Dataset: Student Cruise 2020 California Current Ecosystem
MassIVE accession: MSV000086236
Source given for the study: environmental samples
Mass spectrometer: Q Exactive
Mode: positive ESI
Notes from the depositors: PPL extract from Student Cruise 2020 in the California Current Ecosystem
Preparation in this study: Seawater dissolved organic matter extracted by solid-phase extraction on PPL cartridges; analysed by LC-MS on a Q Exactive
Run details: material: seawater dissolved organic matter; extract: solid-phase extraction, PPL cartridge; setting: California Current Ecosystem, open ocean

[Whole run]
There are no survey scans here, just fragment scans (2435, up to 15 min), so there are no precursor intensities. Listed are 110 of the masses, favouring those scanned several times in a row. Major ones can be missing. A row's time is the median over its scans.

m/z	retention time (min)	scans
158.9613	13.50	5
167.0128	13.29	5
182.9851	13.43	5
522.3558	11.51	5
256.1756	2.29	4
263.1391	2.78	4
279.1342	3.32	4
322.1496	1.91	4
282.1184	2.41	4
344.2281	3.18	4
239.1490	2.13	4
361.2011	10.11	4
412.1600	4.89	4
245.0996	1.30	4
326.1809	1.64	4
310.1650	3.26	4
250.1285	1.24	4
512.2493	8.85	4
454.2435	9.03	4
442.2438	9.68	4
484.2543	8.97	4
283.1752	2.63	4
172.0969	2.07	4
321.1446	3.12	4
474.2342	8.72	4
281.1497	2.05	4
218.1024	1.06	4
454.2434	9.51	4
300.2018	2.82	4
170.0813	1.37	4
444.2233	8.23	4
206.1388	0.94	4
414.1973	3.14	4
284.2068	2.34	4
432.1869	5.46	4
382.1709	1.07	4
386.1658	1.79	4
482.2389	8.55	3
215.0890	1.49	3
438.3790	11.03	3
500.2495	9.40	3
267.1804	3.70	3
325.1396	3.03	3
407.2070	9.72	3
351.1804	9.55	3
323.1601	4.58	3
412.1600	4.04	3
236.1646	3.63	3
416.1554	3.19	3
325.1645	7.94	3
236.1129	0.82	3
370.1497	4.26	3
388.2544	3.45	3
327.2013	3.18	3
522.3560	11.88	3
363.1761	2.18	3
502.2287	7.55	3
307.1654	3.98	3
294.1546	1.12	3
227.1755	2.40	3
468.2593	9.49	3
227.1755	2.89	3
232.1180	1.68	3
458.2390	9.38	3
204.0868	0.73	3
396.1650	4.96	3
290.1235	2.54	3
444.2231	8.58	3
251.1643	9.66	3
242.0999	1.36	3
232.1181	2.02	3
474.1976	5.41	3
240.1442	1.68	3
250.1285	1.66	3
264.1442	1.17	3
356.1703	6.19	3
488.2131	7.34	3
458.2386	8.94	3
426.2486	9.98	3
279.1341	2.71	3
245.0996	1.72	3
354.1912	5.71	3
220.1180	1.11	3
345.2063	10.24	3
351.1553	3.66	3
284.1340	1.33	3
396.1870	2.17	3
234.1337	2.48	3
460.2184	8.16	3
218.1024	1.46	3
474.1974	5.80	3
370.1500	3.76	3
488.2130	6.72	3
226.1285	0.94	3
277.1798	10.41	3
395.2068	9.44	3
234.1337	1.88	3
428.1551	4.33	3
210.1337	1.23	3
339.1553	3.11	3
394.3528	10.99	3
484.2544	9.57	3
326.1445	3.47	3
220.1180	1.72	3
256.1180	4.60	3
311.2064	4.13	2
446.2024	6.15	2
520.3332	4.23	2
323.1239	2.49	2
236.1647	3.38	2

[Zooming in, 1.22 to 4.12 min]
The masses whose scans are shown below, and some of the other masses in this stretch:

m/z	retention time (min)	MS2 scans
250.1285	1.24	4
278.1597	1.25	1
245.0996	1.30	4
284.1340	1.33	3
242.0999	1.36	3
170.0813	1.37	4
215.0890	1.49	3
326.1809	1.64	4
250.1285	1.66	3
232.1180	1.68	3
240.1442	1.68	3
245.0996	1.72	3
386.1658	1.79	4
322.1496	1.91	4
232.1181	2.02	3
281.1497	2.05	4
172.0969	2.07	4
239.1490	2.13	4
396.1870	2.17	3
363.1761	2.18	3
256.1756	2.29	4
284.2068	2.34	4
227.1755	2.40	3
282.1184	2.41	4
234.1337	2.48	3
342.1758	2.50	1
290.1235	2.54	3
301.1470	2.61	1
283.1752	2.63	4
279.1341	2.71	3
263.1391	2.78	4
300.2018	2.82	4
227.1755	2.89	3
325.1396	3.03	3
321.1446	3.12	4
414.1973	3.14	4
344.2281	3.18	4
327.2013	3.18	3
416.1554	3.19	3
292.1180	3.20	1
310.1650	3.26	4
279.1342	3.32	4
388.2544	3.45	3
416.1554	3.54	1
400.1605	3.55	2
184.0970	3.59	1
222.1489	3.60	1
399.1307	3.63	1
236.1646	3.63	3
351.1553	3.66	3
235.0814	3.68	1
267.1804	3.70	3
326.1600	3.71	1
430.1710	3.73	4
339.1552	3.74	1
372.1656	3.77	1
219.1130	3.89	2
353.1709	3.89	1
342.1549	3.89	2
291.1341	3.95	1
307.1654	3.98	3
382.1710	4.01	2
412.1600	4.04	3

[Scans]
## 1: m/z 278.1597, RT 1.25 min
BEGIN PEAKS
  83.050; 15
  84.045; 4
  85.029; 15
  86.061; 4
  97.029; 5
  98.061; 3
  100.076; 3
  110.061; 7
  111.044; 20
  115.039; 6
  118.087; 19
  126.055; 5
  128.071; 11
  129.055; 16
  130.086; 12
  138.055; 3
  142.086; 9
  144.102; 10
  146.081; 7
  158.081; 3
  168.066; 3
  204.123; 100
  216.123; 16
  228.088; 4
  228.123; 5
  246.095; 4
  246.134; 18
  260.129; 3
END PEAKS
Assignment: Ion formula probably C12H24NO6+.
Possible structures for C12H23NO6 [M+H]+ (probability): beta-anthropyranose, COC1C(O)OC(C)C(NC(=O)CC(C)(C)O)C1O, p=0.18; something else, p=0.82
Assigned peaks: 246.134 C11H20NO5+ (loss of CH4O); 228.123 C11H18NO4+; 216.123 C10H18NO4+ (loss of C2H6O2); 204.123 C9H18NO4+ (loss of C3H6O2); 146.081 C6H12NO3+; 144.102 C7H14NO2+; 142.086 C7H12NO2+; 130.086 C6H12NO2+; 129.055 C6H9O3+; 128.071 C6H10NO2+; 126.055 C6H8NO2+; 118.087 C5H12NO2+; 115.039 C5H7O3+; 111.044 C6H7O2+; 110.061 C6H8NO+; 97.029 C5H5O2+; 86.061 C4H8NO+; 85.029 C4H5O2+; 83.050 C5H7O+

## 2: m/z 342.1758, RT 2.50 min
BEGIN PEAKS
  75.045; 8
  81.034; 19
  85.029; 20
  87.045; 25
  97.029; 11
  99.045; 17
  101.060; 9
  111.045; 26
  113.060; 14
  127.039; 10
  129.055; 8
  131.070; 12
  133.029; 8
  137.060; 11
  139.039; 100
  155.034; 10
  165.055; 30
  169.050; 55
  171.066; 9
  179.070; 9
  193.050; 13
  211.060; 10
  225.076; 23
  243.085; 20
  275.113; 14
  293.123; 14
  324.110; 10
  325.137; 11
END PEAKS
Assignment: Likely formula C13H24O9 ([M+NH4]+, ion C13H28NO9+).
Assigned peaks: 275.113 C12H19O7+; 225.076 C11H13O5+; 211.060 C10H11O5+; 179.070 C10H11O3+; 171.066 C8H11O4+; 169.050 C8H9O4+; 165.055 C9H9O3+; 155.034 C7H7O4+; 139.039 C7H7O3+; 137.060 C8H9O2+; 133.029 C8H5O2+; 131.070 C6H11O3+; 129.055 C6H9O3+; 127.039 C6H7O3+; 113.060 C6H9O2+; 111.045 C6H7O2+; 101.060 C5H9O2+; 99.045 C5H7O2+; 97.029 C5H5O2+; 87.045 C4H7O2+; 85.029 C4H5O2+; 81.034 C5H5O+; 75.045 C3H7O2+

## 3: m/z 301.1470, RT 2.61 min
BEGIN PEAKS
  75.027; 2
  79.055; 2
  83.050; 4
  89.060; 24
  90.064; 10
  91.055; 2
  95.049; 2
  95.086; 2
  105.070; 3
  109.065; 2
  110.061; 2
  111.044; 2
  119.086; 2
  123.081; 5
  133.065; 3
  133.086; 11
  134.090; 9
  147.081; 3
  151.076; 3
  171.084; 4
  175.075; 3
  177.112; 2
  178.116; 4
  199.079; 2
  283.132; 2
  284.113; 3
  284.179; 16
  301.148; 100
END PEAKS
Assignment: Low-mass fragments fit 151.076 C9H11O2+, 133.086 C6H13O3+, 123.081 C8H11O+, 119.086 C9H11+, 111.044 C6H7O2+, 109.065 C7H9O+, 105.070 C8H9+, 95.086 C7H11+, 95.049 C6H7O+, 91.055 C7H7+, 89.060 C4H9O2+, 83.050 C5H7O+, 79.055 C6H7+. No confident formula. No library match.

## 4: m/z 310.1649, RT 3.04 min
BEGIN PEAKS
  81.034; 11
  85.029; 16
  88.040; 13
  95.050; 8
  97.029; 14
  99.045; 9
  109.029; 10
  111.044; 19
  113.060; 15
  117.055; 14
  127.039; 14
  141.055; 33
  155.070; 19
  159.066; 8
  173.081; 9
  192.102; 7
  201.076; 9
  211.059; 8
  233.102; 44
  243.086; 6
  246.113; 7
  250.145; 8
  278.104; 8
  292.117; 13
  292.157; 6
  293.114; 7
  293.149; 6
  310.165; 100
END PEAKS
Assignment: Ion formula C16H24NO5+; adduct and structure open.
Assigned peaks: 310.165 C16H24NO5+ (precursor); 250.145 C14H20NO3+ (loss of C2H4O2); 246.113 C14H16NO3+; 201.076 C9H13O5+; 192.102 C11H14NO2+; 173.081 C8H13O4+; 159.066 C7H11O4+; 155.070 C8H11O3+; 141.055 C7H9O3+; 127.039 C6H7O3+; 117.055 C5H9O3+; 113.060 C6H9O2+; 111.044 C6H7O2+; 109.029 C6H5O2+; 99.045 C5H7O2+; 97.029 C5H5O2+; 95.050 C6H7O+; 88.040 C3H6NO2+; 85.029 C4H5O2+; 81.034 C5H5O+

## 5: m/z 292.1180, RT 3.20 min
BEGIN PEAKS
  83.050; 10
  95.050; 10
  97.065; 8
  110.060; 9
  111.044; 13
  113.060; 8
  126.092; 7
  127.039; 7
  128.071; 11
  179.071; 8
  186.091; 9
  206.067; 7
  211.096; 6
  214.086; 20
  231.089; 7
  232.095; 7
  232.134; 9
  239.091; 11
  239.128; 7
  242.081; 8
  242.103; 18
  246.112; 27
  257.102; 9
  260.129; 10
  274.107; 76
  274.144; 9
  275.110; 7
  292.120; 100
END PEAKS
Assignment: Ion formula C15H18NO5+; adduct and structure open.
Assigned peaks: 292.120 C15H18NO5+ (precursor); 246.112 C14H16NO3+ (loss of CH2O2); 242.103 C11H16NO5+ (loss of C4H2); 214.086 C13H12NO2+ (loss of C2H6O3); 186.091 C12H12NO+; 179.071 C10H11O3+; 128.071 C6H10NO2+; 127.039 C6H7O3+; 126.092 C7H12NO+; 113.060 C6H9O2+; 111.044 C6H7O2+; 110.060 C6H8NO+; 97.065 C6H9O+; 95.050 C6H7O+; 83.050 C5H7O+

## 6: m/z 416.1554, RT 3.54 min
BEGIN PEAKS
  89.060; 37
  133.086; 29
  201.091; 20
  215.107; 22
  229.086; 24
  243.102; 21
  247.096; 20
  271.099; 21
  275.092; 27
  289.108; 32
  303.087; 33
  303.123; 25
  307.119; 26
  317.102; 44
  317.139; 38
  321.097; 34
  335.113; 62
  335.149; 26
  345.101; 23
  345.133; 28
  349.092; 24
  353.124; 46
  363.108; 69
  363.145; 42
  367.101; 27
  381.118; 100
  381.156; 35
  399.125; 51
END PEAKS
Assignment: Likely formula C18H22O10 ([M+NH4]+, ion C18H26NO10+).
Assigned peaks: 381.118 C18H21O9+ (loss of H2O + NH3); 363.108 C18H19O8+ (loss of 2 H2O + NH3); 353.124 C17H21O8+ (loss of CH5NO2); 335.113 C17H19O7+; 321.097 C16H17O7+; 317.102 C17H17O6+; 307.119 C16H19O6+; 303.123 C17H19O5+; 303.087 C16H15O6+; 289.108 C16H17O5+; 275.092 C15H15O5+; 247.096 C14H15O4+; 243.102 C15H15O3+; 215.107 C14H15O2+; 201.091 C13H13O2+; 133.086 C6H13O3+; 89.060 C4H9O2+

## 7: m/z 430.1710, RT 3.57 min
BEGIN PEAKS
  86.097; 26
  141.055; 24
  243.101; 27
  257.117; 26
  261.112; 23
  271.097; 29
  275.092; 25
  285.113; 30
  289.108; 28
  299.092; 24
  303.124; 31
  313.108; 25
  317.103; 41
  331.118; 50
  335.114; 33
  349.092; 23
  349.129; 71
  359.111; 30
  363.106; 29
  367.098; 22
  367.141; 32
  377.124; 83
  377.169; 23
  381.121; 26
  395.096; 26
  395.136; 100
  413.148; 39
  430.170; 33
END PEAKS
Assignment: Ion formula C19H28NO10+; adduct and structure open.
Assigned peaks: 430.170 C19H28NO10+ (precursor); 395.136 C19H23O9+ (loss of H2O + NH3); 377.169 C16H27NO9+•; 377.124 C19H21O8+ (loss of 2 H2O + NH3); 367.141 C18H23O8+ (loss of CH5NO2); 349.129 C18H21O7+; 335.114 C17H19O7+; 331.118 C18H19O6+; 317.103 C17H17O6+; 313.108 C18H17O5+; 303.124 C17H19O5+; 299.092 C17H15O5+; 289.108 C16H17O5+; 285.113 C17H17O4+; 271.097 C16H15O4+; 261.112 C15H17O4+; 257.117 C16H17O3+; 141.055 C7H9O3+

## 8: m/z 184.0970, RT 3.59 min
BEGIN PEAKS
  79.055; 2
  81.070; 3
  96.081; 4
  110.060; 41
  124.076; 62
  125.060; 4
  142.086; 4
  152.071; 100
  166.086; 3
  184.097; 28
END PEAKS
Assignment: Likely formula C9H13NO3 ([M+H]+, ion C9H14NO3+).
Assigned peaks: 184.097 C9H14NO3+ (precursor); 152.071 C8H10NO2+ (loss of CH4O); 142.086 C7H12NO2+ (loss of C2H2O); 124.076 C7H10NO+ (loss of C2H4O2); 110.060 C6H8NO+ (loss of C3H6O2); 96.081 C6H10N+ (loss of C3H4O3)

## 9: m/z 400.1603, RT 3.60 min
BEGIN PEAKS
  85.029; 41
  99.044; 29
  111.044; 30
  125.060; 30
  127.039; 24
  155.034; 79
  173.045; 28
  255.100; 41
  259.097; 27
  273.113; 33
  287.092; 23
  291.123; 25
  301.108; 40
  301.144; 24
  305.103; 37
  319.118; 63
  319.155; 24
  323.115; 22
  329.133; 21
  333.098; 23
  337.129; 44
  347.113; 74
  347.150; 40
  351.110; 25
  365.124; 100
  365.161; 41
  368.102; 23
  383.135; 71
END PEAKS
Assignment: Ion formula C18H26NO9+; adduct and structure open.
Assigned peaks: 383.135 C18H23O9+ (loss of NH3); 365.124 C18H21O8+ (loss of H2O + NH3); 347.113 C18H19O7+ (loss of 2 H2O + NH3); 337.129 C17H21O7+ (loss of CH5NO2); 333.098 C17H17O7+; 319.118 C17H19O6+; 305.103 C16H17O6+; 301.108 C17H17O5+; 291.123 C16H19O5+; 287.092 C16H15O5+; 273.113 C16H17O4+; 259.097 C15H15O4+; 173.045 C7H9O5+; 155.034 C7H7O4+; 127.039 C6H7O3+; 125.060 C7H9O2+; 111.044 C6H7O2+; 99.044 C5H7O2+; 85.029 C4H5O2+

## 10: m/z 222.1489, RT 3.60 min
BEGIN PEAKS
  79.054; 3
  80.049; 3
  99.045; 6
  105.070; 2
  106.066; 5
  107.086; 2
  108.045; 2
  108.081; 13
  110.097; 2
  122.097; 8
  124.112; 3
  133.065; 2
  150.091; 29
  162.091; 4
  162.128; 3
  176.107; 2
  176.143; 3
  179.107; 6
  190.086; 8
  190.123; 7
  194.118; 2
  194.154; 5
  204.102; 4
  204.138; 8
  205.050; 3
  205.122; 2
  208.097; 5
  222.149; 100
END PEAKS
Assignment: Ion formula C13H20NO2+; adduct and structure open.
Assigned peaks: 222.149 C13H20NO2+ (precursor); 204.138 C13H18NO+ (loss of H2O); 194.154 C12H20NO+ (loss of CO); 194.118 C11H16NO2+ (loss of C2H4); 190.123 C12H16NO+ (loss of CH4O); 179.107 C11H15O2+ (loss of C2H5N); 176.143 C12H18N+ (loss of CH2O2); 176.107 C11H14NO+ (loss of C2H6O); 162.128 C11H16N+ (loss of C2H4O2); 162.091 C10H12NO+ (loss of C3H8O); 150.091 C9H12NO+ (loss of C4H8O); 133.065 C9H9O+ (loss of C4H11NO); 124.112 C8H14N+ (loss of C5H6O2); 122.097 C8H12N+; 110.097 C7H12N+; 108.081 C7H10N+; 108.045 C6H6NO+; 107.086 C8H11+; 106.066 C7H8N+; 105.070 C8H9+; 99.045 C5H7O2+; 80.049 C5H6N+; 79.054 C6H7+

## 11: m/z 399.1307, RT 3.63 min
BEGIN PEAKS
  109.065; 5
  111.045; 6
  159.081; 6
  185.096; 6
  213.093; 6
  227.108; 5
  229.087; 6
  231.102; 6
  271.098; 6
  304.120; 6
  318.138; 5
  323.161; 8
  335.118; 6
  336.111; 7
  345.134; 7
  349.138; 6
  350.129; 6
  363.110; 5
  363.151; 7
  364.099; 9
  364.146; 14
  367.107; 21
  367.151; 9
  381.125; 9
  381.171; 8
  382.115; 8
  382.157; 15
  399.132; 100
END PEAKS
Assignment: Losses from the precursor: 2 H2O to 363.110. Low-mass fragments fit 111.045 C6H7O2+, 109.065 C7H9O+. No confident formula. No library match.

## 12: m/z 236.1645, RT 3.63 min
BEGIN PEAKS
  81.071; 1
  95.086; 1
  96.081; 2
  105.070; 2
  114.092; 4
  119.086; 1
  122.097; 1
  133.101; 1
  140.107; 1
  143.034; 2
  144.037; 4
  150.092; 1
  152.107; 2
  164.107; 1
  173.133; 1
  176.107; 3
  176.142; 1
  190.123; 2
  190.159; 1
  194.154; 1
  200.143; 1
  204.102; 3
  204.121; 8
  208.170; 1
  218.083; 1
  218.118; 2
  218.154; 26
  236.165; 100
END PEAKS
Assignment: Ion formula C14H22NO2+; adduct and structure open.
Assigned peaks: 236.165 C14H22NO2+ (precursor); 218.154 C14H20NO+ (loss of H2O); 208.170 C13H22NO+ (loss of CO); 194.154 C12H20NO+ (loss of C2H2O); 190.123 C12H16NO+ (loss of C2H6O); 176.107 C11H14NO+ (loss of C3H8O); 164.107 C10H14NO+ (loss of C4H8O); 152.107 C9H14NO+ (loss of C5H8O); 114.092 C6H12NO+; 105.070 C8H9+; 96.081 C6H10N+

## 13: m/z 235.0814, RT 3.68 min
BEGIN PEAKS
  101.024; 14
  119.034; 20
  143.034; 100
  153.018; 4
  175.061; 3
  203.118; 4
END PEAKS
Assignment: Likely formula C9H14O7 ([M+H]+, ion C9H15O7+).
Assigned peaks: 143.034 C6H7O4+ (loss of C3H8O3); 119.034 C4H7O4+; 101.024 C4H5O3+

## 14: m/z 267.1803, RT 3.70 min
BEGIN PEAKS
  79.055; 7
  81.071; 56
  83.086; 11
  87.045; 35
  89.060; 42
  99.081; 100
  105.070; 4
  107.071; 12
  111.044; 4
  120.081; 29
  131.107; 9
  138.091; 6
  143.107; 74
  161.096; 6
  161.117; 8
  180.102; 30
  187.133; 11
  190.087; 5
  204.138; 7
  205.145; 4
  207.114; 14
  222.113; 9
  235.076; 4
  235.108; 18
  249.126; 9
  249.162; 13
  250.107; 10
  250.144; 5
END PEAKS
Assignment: Ranked ion formulas (unconfirmed): C12H27O6+, score 0.74. If right, neutral C12H26O6, [M+H]+. Under C12H27O6+: fragments: 187.133 C10H19O3+, 161.117 C8H17O3+, 143.107 C8H15O2+, 131.107 C7H15O2+, 111.044 C6H7O2+, 107.071 C4H11O3+, 105.070 C8H9+, 99.081 C6H11O+, 89.060 C4H9O2+, 87.045 C4H7O2+, 83.086 C6H11+, 81.071 C6H9+, 79.055 C6H7+. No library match.

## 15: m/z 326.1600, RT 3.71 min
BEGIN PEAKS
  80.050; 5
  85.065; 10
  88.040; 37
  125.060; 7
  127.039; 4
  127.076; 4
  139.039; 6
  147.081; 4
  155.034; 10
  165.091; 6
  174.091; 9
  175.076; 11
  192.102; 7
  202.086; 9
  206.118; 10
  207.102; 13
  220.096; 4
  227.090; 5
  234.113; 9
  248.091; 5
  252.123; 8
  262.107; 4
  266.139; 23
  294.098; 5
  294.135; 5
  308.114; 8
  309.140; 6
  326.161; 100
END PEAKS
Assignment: Ion formula C16H24NO6+; adduct and structure open.
Assigned peaks: 326.161 C16H24NO6+ (precursor); 294.135 C15H20NO5+ (loss of CH4O); 266.139 C14H20NO4+ (loss of C2H4O2); 252.123 C13H18NO4+ (loss of C3H6O2); 234.113 C13H16NO3+ (loss of C3H8O3); 207.102 C12H15O3+; 206.118 C12H16NO2+; 175.076 C11H11O2+; 174.091 C11H12NO+; 165.091 C10H13O2+; 155.034 C7H7O4+; 147.081 C10H11O+; 139.039 C7H7O3+; 127.076 C7H11O2+; 127.039 C6H7O3+; 125.060 C7H9O2+; 88.040 C3H6NO2+; 85.065 C5H9O+; 80.050 C5H6N+

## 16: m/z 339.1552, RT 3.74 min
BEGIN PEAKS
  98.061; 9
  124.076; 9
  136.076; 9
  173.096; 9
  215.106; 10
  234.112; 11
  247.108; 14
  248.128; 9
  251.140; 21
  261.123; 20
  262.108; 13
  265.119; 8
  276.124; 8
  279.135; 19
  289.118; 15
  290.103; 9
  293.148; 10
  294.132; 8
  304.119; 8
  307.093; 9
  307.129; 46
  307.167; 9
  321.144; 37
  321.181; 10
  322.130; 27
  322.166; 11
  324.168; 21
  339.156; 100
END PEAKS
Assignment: Ion formula C16H23N2O6+; adduct and structure open.
Assigned peaks: 339.156 C16H23N2O6+ (precursor); 322.130 C16H20NO6+ (loss of NH3); 307.129 C15H19N2O5+ (loss of CH4O); 304.119 C16H18NO5+ (loss of H2O + NH3); 290.103 C15H16NO5+; 289.118 C15H17N2O4+; 279.135 C14H19N2O4+ (loss of C2H4O2); 276.124 C15H18NO4+ (loss of CH5NO2); 265.119 C13H17N2O4+ (loss of C3H6O2); 262.108 C14H16NO4+ (loss of C2H7NO2); 261.123 C14H17N2O3+ (loss of C2H6O3); 251.140 C13H19N2O3+ (loss of C3H4O3); 247.108 C13H15N2O3+ (loss of C3H8O3); 234.112 C13H16NO3+; 173.096 C12H13O+; 136.076 C8H10NO+; 124.076 C7H10NO+; 98.061 C5H8NO+

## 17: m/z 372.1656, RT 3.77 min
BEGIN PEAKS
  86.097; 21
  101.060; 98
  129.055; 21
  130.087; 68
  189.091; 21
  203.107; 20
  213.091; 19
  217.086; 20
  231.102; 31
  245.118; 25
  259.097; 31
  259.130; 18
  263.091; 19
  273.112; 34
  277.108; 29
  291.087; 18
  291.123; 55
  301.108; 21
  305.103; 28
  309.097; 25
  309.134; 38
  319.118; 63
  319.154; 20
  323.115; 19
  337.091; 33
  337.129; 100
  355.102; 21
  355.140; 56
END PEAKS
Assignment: Ion formula C17H26NO8+; adduct and structure open.
Assigned peaks: 355.140 C17H23O8+ (loss of NH3); 337.129 C17H21O7+ (loss of H2O + NH3); 319.118 C17H19O6+ (loss of 2 H2O + NH3); 309.134 C16H21O6+ (loss of CH5NO2); 309.097 C15H17O7+; 305.103 C16H17O6+; 301.108 C17H17O5+; 291.123 C16H19O5+; 291.087 C15H15O6+; 277.108 C15H17O5+; 273.112 C16H17O4+; 263.091 C14H15O5+; 259.097 C15H15O4+; 245.118 C15H17O3+; 231.102 C14H15O3+; 213.091 C14H13O2+; 203.107 C13H15O2+; 189.091 C12H13O2+; 129.055 C6H9O3+; 101.060 C5H9O2+

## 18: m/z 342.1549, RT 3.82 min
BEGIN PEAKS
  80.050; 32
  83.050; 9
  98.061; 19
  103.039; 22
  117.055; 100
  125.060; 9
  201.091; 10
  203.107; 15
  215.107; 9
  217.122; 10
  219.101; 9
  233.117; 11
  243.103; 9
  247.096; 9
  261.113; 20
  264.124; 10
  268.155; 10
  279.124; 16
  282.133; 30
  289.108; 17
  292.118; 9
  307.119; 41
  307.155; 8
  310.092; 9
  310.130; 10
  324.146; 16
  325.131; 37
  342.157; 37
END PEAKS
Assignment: Ion formula C16H24NO7+; adduct and structure open.
Assigned peaks: 342.157 C16H24NO7+ (precursor); 310.130 C15H20NO6+ (loss of CH4O); 307.119 C16H19O6+ (loss of H2O + NH3); 292.118 C15H18NO5+; 289.108 C16H17O5+ (loss of 2 H2O + NH3); 279.124 C15H19O5+ (loss of CH5NO2); 268.155 C14H22NO4+ (loss of C2H2O3); 264.124 C14H18NO4+ (loss of C2H6O3); 261.113 C15H17O4+; 243.103 C15H15O3+; 233.117 C14H17O3+; 219.101 C13H15O3+; 217.122 C14H17O2+; 215.107 C14H15O2+; 203.107 C13H15O2+; 201.091 C13H13O2+; 125.060 C7H9O2+; 117.055 C5H9O3+; 103.039 C4H7O3+; 98.061 C5H8NO+; 83.050 C5H7O+; 80.050 C5H6N+

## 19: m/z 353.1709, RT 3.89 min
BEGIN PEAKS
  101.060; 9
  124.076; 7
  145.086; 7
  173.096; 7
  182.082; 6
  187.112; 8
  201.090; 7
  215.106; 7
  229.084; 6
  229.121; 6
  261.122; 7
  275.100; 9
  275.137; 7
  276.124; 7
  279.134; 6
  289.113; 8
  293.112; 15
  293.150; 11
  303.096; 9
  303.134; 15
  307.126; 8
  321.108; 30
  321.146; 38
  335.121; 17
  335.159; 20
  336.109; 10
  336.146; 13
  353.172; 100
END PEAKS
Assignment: Losses from the precursor: NH3 to 336.146, CH4O to 321.146, C2H4O2 to 293.150. Low-mass fragments fit 124.076 C7H10NO+, 101.060 C5H9O2+. No confident formula. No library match.

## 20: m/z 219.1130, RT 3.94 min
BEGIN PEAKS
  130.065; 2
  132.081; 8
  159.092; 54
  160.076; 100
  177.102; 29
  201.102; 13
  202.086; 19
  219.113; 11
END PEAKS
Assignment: Likely formula C12H14N2O2 ([M+H]+, ion C12H15N2O2+). Class: Indoles and derivatives.
Possible structures for C12H14N2O2 [M+H]+ (probability): N-Acetylserotonin, CC(=O)NCCc1c[nH]c2ccc(O)cc12, p=0.11; 3a-acetoxyl-1,2,3,3a,8,8a-hexahydropyrrolo-[2,3-b]indol, CC(=O)OC12CCNC1Nc1ccccc12, p=0.03; something else, p=0.86
Assigned peaks: 219.113 C12H15N2O2+ (precursor); 202.086 C12H12NO2+ (loss of NH3); 201.102 C12H13N2O+ (loss of H2O); 177.102 C10H13N2O+ (loss of C2H2O); 160.076 C10H10NO+ (loss of C2H5NO); 159.092 C10H11N2+ (loss of C2H4O2); 132.081 C9H10N+ (loss of C3H5NO2)

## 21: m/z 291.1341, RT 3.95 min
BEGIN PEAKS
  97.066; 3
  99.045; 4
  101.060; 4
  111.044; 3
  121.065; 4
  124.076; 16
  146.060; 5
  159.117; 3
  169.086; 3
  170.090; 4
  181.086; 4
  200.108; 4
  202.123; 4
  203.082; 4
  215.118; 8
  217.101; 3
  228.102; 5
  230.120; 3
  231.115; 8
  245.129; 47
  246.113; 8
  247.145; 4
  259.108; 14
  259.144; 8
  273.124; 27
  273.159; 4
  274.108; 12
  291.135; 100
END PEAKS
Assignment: Ion formula C15H19N2O4+; adduct and structure open.
Assigned peaks: 291.135 C15H19N2O4+ (precursor); 274.108 C15H16NO4+ (loss of NH3); 273.124 C15H17N2O3+ (loss of H2O); 259.108 C14H15N2O3+ (loss of CH4O); 247.145 C14H19N2O2+ (loss of CO2); 246.113 C14H16NO3+ (loss of CH3NO); 245.129 C14H17N2O2+ (loss of CH2O2); 228.102 C14H14NO2+ (loss of CH5NO2); 215.118 C13H15N2O+ (loss of C2H4O3); 203.082 C11H11N2O2+ (loss of C4H8O2); 202.123 C13H16NO+ (loss of C2H3NO3); 200.108 C13H14NO+ (loss of C2H5NO3); 181.086 C10H13O3+; 169.086 C9H13O3+; 159.117 C12H15+; 146.060 C9H8NO+; 124.076 C7H10NO+; 121.065 C8H9O+; 111.044 C6H7O2+; 101.060 C5H9O2+; 99.045 C5H7O2+; 97.066 C6H9O+

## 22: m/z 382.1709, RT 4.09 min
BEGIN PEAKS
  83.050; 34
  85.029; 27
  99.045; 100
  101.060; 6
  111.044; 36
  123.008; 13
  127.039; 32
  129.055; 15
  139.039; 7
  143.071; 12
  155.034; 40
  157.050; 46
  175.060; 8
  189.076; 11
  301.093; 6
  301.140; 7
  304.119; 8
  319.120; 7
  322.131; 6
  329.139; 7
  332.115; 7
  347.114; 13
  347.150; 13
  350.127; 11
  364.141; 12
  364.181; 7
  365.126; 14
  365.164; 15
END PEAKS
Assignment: Likely formula C15H24O10 ([M+NH4]+, ion C15H28NO10+).
Assigned peaks: 301.093 C13H17O8+; 189.076 C8H13O5+; 175.060 C7H11O5+; 157.050 C7H9O4+; 155.034 C7H7O4+; 143.071 C7H11O3+; 139.039 C7H7O3+; 129.055 C6H9O3+; 127.039 C6H7O3+; 111.044 C6H7O2+; 101.060 C5H9O2+; 99.045 C5H7O2+; 85.029 C4H5O2+; 83.050 C5H7O+

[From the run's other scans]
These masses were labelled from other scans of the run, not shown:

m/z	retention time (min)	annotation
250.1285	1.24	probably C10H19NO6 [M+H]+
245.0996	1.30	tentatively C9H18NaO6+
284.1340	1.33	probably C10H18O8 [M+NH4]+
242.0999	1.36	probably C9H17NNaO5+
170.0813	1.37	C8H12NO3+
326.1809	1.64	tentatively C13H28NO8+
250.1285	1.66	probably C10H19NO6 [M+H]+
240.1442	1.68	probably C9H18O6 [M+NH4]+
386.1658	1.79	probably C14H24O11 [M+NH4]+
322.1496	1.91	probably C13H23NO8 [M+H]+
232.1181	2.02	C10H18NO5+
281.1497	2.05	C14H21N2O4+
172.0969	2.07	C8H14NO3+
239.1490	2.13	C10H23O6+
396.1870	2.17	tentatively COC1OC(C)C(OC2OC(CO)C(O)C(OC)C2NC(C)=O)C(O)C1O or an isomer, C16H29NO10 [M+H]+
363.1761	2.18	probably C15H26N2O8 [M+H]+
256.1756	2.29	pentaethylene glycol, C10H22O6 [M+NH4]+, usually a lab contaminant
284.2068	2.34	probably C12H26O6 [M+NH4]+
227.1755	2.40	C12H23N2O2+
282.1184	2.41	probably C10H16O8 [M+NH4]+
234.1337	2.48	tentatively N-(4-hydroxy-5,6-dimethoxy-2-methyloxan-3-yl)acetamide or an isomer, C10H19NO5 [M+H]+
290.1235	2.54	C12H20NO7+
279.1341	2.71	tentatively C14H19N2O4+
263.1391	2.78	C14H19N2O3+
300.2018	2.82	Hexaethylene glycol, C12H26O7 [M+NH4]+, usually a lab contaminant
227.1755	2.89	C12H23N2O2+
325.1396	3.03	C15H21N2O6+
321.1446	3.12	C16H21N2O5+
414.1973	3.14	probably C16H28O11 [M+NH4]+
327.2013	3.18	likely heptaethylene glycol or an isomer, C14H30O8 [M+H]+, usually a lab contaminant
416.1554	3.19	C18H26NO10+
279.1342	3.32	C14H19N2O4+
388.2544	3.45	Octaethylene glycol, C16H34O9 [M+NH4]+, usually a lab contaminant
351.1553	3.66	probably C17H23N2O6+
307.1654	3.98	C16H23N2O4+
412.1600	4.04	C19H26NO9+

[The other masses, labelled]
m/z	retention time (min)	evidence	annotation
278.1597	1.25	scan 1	tentatively C12H24NO6+
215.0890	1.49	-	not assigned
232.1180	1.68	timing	probably [M+H-H2O]+ of the molecule that gives 250.1285 (C10H19NO6)
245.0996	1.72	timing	probably [M+Na]+ of the molecule that gives 240.1442 (C9H18O6)
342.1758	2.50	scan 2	probably C13H24O9 [M+NH4]+
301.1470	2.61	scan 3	not assigned
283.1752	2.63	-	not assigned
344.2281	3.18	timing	probably [M+NH4]+ of the molecule that gives 327.2013 (likely heptaethylene glycol or an isomer), usually a lab contaminant
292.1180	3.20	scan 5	C15H18NO5+
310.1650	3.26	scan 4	C16H24NO5+
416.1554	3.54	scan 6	probably C18H22O10 [M+NH4]+
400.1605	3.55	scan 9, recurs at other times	C18H26NO9+ (perhaps background, or a peak's tail)
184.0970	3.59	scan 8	probably C9H13NO3 [M+H]+
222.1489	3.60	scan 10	C13H20NO2+
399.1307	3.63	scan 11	not assigned
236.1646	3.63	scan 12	C14H22NO2+
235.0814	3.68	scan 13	probably C9H14O7 [M+H]+
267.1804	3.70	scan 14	not assigned
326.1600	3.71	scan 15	C16H24NO6+
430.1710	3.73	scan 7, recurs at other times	C19H28NO10+ (perhaps background, or a peak's tail)
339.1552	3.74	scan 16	C16H23N2O6+
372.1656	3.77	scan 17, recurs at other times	C17H26NO8+ (perhaps background, or a peak's tail)
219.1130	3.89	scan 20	probably C12H14N2O2 [M+H]+
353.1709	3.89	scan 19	not assigned
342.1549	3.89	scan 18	C16H24NO7+
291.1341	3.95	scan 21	C15H19N2O4+
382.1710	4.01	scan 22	probably C15H24O10 [M+NH4]+

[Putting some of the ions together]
- At 1.66 min, 2 masses probably come from one molecule, C10H19NO6: 250.1285 [M+H]+ and 232.1180 [M+H-H2O]+.
- At 1.68 min, 2 masses probably come from one molecule, C9H18O6: 240.1442 [M+NH4]+ and 245.0996 [M+Na]+.
- At 3.18 min, 2 masses probably come from one molecule, likely heptaethylene glycol or an isomer (C14H30O8), usually a lab contaminant: 327.2013 [M+H]+ and 344.2281 [M+NH4]+.